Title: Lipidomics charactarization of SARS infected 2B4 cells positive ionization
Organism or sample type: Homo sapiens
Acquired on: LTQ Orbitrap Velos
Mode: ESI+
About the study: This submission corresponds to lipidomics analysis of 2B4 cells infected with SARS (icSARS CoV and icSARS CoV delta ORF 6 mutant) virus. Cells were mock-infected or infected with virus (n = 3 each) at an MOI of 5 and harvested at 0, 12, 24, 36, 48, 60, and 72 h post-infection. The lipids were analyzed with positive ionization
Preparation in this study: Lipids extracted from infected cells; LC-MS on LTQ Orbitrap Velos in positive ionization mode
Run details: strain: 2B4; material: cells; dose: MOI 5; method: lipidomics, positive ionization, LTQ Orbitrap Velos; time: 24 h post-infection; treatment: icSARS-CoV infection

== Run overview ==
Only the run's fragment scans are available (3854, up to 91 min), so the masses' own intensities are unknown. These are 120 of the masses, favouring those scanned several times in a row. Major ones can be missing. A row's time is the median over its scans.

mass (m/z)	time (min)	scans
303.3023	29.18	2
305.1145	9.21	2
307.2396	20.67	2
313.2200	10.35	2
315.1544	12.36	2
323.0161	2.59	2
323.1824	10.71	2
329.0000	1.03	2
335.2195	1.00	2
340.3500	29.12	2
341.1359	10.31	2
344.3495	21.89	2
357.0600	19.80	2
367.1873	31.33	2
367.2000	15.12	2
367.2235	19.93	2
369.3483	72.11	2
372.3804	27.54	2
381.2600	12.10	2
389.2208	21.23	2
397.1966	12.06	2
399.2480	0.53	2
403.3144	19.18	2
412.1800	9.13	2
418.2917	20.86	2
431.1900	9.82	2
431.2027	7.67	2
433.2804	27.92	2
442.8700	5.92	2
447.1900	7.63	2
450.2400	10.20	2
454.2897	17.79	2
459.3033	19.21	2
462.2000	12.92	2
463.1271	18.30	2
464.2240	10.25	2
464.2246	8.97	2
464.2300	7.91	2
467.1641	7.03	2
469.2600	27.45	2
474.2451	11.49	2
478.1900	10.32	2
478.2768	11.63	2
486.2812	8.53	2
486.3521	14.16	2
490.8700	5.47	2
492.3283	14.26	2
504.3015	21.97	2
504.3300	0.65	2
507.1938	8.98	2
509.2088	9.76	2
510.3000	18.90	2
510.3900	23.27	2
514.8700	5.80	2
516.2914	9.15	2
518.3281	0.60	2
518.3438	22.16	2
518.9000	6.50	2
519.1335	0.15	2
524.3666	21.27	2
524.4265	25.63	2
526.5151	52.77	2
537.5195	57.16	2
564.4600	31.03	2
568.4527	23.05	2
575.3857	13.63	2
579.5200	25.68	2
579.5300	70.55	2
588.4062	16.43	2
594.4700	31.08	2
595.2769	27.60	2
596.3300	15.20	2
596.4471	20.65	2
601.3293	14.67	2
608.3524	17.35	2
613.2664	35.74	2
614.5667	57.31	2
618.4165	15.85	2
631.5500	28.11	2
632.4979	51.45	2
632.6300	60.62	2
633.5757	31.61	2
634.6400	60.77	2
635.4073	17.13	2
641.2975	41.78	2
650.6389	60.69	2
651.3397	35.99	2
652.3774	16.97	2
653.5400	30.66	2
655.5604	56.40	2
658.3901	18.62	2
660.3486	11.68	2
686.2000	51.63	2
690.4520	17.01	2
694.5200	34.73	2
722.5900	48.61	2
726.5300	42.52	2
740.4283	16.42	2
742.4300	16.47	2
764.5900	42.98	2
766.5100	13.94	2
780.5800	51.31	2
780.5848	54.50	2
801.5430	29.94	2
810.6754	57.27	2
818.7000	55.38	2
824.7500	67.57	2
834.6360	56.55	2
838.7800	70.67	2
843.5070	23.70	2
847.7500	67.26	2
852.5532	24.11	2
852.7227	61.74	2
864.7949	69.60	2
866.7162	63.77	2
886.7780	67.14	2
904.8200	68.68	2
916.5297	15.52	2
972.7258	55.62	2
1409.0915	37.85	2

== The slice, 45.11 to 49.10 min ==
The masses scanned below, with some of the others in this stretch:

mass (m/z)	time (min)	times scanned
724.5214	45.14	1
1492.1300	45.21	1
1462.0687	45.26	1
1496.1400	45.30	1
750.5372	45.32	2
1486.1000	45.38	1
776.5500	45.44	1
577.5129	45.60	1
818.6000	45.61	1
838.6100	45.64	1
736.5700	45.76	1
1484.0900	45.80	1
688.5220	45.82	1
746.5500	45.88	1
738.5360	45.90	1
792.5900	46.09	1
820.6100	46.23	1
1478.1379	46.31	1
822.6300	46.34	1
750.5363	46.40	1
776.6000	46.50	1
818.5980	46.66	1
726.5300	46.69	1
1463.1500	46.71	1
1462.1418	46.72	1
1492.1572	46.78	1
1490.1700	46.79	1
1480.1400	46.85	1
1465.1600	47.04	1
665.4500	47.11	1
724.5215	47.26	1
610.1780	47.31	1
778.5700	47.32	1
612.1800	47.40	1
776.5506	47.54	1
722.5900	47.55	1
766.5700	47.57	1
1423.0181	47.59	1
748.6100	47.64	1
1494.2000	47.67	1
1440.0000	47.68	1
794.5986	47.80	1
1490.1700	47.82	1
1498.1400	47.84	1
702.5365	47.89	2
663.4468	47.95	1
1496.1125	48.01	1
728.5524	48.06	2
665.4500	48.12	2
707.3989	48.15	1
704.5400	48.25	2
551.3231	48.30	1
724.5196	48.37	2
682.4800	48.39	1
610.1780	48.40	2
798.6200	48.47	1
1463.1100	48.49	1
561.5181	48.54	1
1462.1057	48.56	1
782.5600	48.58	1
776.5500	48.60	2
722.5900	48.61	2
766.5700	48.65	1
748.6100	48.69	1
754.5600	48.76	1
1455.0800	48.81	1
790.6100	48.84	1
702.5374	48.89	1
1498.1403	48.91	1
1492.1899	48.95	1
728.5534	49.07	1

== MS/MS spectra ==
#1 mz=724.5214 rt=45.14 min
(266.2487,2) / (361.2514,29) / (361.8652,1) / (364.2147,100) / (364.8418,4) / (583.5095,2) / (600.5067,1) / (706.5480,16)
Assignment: The ion is C41H75NO7P+. A better scan would help confirm this. (p = 0.91).
Peak assignments:
- 361.2514: C26H33O+

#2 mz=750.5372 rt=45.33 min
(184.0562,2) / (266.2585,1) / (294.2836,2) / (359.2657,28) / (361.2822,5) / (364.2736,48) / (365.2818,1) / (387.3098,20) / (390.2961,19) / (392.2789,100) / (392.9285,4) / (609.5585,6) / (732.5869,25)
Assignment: Best ion formula, uncertain: C43H77NO7P+.

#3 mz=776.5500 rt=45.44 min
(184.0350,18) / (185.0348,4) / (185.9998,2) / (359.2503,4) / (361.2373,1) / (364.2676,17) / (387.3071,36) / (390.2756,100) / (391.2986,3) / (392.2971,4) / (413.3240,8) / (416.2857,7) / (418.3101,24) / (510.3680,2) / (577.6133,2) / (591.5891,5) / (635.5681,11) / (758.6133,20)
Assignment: Best ion formula, uncertain: C45H79NO7P+. (p = 0.72).
Peak assignments:
- 390.2756: C27H36NO+
- 185.0348: C8H10O3P+
- 184.0350: C4H11NO5P+

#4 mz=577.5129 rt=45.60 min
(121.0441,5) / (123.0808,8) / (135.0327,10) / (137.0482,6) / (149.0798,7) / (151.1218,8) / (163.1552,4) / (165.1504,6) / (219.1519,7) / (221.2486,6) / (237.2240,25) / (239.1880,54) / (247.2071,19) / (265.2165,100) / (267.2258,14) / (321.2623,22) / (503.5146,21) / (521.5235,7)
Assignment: Best ion formula, uncertain: C37H69O4+. A better scan would help confirm this.

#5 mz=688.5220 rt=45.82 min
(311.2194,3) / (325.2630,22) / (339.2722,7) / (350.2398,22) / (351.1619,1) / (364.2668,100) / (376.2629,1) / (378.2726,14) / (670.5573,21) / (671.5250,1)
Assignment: Best ion formula, uncertain: C38H75NO7P+.

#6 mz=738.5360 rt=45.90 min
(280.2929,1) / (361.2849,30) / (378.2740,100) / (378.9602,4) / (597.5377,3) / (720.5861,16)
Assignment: Best ion formula, uncertain: C42H77NO7P+. A better scan would help confirm this. (p = 0.85).
Peak assignments:
- 378.2740: C19H41NO4P+

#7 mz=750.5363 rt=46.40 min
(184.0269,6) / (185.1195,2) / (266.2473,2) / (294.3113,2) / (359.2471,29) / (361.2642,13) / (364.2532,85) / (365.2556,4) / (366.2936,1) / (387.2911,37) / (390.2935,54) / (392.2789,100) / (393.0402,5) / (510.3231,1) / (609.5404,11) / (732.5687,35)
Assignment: The ion is C43H77NO7P+.

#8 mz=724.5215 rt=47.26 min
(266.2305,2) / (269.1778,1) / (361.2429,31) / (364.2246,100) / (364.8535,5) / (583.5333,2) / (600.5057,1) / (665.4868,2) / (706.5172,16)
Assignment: The ion is C41H75NO7P+. (p = 0.92). Class: Glycerophospholipids. A better scan would help confirm this.
Peak assignments:
- 364.2246: C24H30NO2+

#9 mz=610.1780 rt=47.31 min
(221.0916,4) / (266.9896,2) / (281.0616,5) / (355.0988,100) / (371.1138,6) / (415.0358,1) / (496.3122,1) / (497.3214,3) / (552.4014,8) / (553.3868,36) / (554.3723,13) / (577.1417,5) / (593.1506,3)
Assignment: Likely siloxane background ion. A better scan would help confirm this. (p = 0.93)

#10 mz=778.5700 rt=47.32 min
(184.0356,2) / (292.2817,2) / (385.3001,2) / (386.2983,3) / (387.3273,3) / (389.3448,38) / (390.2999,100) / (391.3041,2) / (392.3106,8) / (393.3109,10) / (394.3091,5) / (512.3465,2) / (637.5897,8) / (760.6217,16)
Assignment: Best ion formula, uncertain: C45H81NO7P+. A better scan would help confirm this. (p = 0.76).
Peak assignments:
- 637.5897: C44H77O2+
- 394.3091: C27H40NO+

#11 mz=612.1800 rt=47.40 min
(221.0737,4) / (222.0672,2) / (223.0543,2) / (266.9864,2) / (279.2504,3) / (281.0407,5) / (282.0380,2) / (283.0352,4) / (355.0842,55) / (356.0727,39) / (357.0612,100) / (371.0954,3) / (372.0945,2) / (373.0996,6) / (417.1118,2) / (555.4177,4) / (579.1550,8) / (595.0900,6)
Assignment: Likely siloxane background ion. A better scan would help confirm this. (p = 0.93)

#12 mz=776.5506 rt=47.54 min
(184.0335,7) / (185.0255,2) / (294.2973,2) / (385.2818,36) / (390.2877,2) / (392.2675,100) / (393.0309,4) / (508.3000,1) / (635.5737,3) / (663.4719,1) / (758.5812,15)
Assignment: Best ion formula, uncertain: C45H79NO7P+. A better scan would help confirm this. (p = 0.71)

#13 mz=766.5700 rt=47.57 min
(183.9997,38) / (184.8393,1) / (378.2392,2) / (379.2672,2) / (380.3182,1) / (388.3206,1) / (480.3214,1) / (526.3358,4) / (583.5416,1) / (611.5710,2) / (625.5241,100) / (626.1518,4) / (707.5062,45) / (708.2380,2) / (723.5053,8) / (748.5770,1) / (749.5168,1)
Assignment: Best ion formula, uncertain: C44H81NO7P+. A better scan would help confirm this.

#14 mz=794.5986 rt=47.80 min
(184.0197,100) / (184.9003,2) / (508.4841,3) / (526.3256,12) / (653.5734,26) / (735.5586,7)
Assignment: Best ion formula, uncertain: C46H85NO7P+. A better scan would help confirm this. Some main peaks are unassigned, so the spectrum may be mixed.

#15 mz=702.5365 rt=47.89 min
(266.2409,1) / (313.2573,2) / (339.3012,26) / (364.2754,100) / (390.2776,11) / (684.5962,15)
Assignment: Best ion formula, uncertain: C39H77NO7P+.

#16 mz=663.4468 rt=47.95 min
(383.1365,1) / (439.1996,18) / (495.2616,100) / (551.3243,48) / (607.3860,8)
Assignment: Likely Tris(2,4-di-tert-butylphenyl)phosphate, CC(C)(C)c1ccc(OP(=O)(Oc2ccc(C(C)(C)C)cc2C(C)(C)C)Oc2ccc(C(C)(C)C)cc2C(C)(C)C)c(C(C)(C)C)c1 or a close isomer (C42H63O4P, [M+H]+). (p = 0.75).
Candidates for C42H63O4P [M+H]+, with the chance of each:
- Tris(2,4-di-tert-butylphenyl)phosphate, CC(C)(C)c1ccc(OP(=O)(Oc2ccc(C(C)(C)C)cc2C(C)(C)C)Oc2ccc(C(C)(C)C)cc2C(C)(C)C)c(C(C)(C)C)c1: 40%
- tris(3,5-ditert-butylphenyl) phosphate, CC(C)(C)c1cc(OP(=O)(Oc2cc(C(C)(C)C)cc(C(C)(C)C)c2)Oc2cc(C(C)(C)C)cc(C(C)(C)C)c2)cc(C(C)(C)C)c1: 4%
- not listed: 56%
Peak assignments:
- 607.3860: C38H56O4P+ loss of C4H8
- 551.3243: C34H48O4P+
- 495.2616: C30H40O4P+
- 439.1996: C26H32O4P+

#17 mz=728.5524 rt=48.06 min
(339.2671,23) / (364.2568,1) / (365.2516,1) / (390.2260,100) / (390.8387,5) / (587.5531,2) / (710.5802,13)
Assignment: The ion is C41H79NO7P+. A better scan would help confirm this.

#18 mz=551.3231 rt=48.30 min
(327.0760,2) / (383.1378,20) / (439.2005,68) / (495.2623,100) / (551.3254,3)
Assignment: Likely formula C34H47O4P ([M+H]+, ion C34H48O4P+). (p = 0.75).
Candidates for C34H47O4P [M+H]+, with the chance of each:
- bis(2,4-ditert-butylphenyl) phenyl phosphate, CC(C)(C)c1ccc(OP(=O)(Oc2ccccc2)Oc2ccc(C(C)(C)C)cc2C(C)(C)C)c(C(C)(C)C)c1: 14%
- CC(C)(C)c1ccc(OP(=O)(Oc2ccc(C(C)(C)C)cc2)Oc2ccc(C(C)(C)C)cc2C(C)(C)C)cc1 (in silico): 3%
- not listed: 83%
Peak assignments:
- 551.3254: precursor
- 495.2623: C30H40O4P+ loss of C4H8
- 439.2005: C26H32O4P+
- 383.1378: C22H24O4P+

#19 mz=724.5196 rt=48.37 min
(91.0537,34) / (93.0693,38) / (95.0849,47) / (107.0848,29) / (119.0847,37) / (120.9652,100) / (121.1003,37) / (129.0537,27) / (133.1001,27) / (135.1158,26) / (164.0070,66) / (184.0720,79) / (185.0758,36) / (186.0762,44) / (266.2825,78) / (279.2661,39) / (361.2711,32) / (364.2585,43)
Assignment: Best ion formula, uncertain: C41H75NO7P+. (p = 0.86).
Peak assignments:
- 364.2585: C18H39NO4P+
- 361.2711: C23H37O3+
- 279.2661: C19H35O+
- 266.2825: C18H36N+
- 184.0720: C5H15NO4P+
- 135.1158: C10H15+
- 133.1001: C10H13+
- 129.0537: C6H9O3+
- 121.1003: C9H13+
- 119.0847: C9H11+
- 107.0848: C8H11+
- 95.0849: C7H11+
- 93.0693: C7H9+
- 91.0537: C7H7+

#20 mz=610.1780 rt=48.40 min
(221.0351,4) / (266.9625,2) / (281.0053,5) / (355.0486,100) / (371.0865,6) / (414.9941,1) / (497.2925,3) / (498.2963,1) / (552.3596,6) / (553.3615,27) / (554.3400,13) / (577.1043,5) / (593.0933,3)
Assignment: Likely siloxane background ion. A better scan would help confirm this. (p = 0.93)

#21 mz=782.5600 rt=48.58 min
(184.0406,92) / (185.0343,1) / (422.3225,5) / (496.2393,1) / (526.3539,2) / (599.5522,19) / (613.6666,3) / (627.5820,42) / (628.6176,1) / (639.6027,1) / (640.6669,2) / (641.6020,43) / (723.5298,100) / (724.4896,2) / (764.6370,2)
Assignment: A weak lead: PC 36:4, C44H80NO8P, [M+H]+. A better scan would help confirm this. (p = 0.60).
Peak assignments:
- 723.5298: C42H76O7P+ loss of C2H5NO
- 422.3225: C25H44NO4+

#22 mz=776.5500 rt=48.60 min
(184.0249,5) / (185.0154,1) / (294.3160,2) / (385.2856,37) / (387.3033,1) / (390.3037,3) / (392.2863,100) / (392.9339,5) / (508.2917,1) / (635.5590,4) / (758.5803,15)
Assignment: Best ion formula, uncertain: C45H79NO7P+. A better scan would help confirm this.

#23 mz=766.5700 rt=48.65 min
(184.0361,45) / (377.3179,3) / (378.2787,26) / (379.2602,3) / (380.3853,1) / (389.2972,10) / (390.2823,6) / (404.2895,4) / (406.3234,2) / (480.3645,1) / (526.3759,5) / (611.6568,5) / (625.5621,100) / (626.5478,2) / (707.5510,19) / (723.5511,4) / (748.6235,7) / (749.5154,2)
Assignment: Best ion formula, uncertain: C44H81NO7P+. A better scan would help confirm this. (p = 0.70).
Peak assignments:
- 625.5621: C39H78O3P+
- 184.0361: C4H11NO5P+

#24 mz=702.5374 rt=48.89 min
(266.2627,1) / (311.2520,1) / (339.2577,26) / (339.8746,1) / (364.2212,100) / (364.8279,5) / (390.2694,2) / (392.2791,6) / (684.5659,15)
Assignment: The ion is C39H77NO7P+. A better scan would help confirm this. (p = 0.97).
Peak assignments:
- 364.2212: C17H35NO5P+

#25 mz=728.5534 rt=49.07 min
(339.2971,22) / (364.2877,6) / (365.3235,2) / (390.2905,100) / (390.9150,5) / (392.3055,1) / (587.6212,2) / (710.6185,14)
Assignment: A weak lead: PE 36:1, C41H80NO8P, [M+H-H2O]+. (p = 0.66)

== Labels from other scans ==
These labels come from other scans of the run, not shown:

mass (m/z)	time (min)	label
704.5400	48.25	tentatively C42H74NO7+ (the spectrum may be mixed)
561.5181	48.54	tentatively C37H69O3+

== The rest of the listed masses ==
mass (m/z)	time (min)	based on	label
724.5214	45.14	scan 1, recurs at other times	probably C41H75NO7P+ (perhaps background, or a peak's tail)
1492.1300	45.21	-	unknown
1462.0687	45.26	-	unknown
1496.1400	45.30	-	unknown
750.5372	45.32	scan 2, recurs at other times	tentatively C43H77NO7P+ (perhaps background, or a peak's tail)
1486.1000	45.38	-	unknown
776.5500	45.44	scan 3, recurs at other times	tentatively C45H79NO7P+ (perhaps background, or a peak's tail)
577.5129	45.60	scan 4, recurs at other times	tentatively C37H69O4+ (perhaps background, or a peak's tail)
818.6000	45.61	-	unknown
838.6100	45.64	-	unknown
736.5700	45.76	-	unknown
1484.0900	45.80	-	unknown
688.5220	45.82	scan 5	tentatively C38H75NO7P+
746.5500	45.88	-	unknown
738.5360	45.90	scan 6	tentatively C42H77NO7P+
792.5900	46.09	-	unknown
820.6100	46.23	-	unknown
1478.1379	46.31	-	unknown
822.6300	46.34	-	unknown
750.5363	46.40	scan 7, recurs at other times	probably C43H77NO7P+ (perhaps background, or a peak's tail)
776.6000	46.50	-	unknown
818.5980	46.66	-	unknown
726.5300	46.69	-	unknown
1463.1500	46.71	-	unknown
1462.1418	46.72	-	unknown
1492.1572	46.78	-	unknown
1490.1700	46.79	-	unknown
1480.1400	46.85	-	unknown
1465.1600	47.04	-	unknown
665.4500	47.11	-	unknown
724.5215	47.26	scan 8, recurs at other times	probably C41H75NO7P+ (perhaps background, or a peak's tail)
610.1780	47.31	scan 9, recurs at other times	probably a siloxane background ion (perhaps background, or a peak's tail)
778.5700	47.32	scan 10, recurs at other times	tentatively C45H81NO7P+ (perhaps background, or a peak's tail)
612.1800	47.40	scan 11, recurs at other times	probably a siloxane background ion (perhaps background, or a peak's tail)
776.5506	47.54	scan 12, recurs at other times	tentatively C45H79NO7P+ (perhaps background, or a peak's tail)
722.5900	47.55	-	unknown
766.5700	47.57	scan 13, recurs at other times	tentatively C44H81NO7P+ (perhaps background, or a peak's tail)
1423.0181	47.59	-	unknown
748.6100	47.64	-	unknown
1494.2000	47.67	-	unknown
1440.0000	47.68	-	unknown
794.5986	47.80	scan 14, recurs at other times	tentatively C46H85NO7P+ (the spectrum may be mixed) (perhaps background, or a peak's tail)
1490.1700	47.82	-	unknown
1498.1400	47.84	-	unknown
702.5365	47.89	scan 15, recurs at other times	tentatively C39H77NO7P+ (perhaps background, or a peak's tail)
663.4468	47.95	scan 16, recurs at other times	likely Tris(2,4-di-tert-butylphenyl)phosphate or an isomer, C42H63O4P [M+H]+, usually a lab contaminant (perhaps background, or a peak's tail)
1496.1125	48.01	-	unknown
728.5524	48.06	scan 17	probably C41H79NO7P+
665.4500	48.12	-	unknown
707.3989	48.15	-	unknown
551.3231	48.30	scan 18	probably C34H47O4P [M+H]+
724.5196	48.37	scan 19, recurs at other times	tentatively C41H75NO7P+ (perhaps background, or a peak's tail)
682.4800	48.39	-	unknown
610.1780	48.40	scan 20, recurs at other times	probably a siloxane background ion (perhaps background, or a peak's tail)
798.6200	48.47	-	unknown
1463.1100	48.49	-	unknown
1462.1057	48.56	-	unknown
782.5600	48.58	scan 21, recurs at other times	tentatively PC 36:4, C44H80NO8P [M+H]+ (perhaps background, or a peak's tail)
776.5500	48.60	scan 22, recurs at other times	tentatively C45H79NO7P+ (perhaps background, or a peak's tail)
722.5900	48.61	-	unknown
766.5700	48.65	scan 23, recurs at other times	tentatively C44H81NO7P+ (perhaps background, or a peak's tail)
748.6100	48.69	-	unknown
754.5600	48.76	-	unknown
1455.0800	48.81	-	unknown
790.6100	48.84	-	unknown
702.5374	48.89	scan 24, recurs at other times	probably C39H77NO7P+ (perhaps background, or a peak's tail)
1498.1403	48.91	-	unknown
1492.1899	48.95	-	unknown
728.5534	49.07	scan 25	tentatively PE 36:1, C41H80NO8P [M+H-H2O]+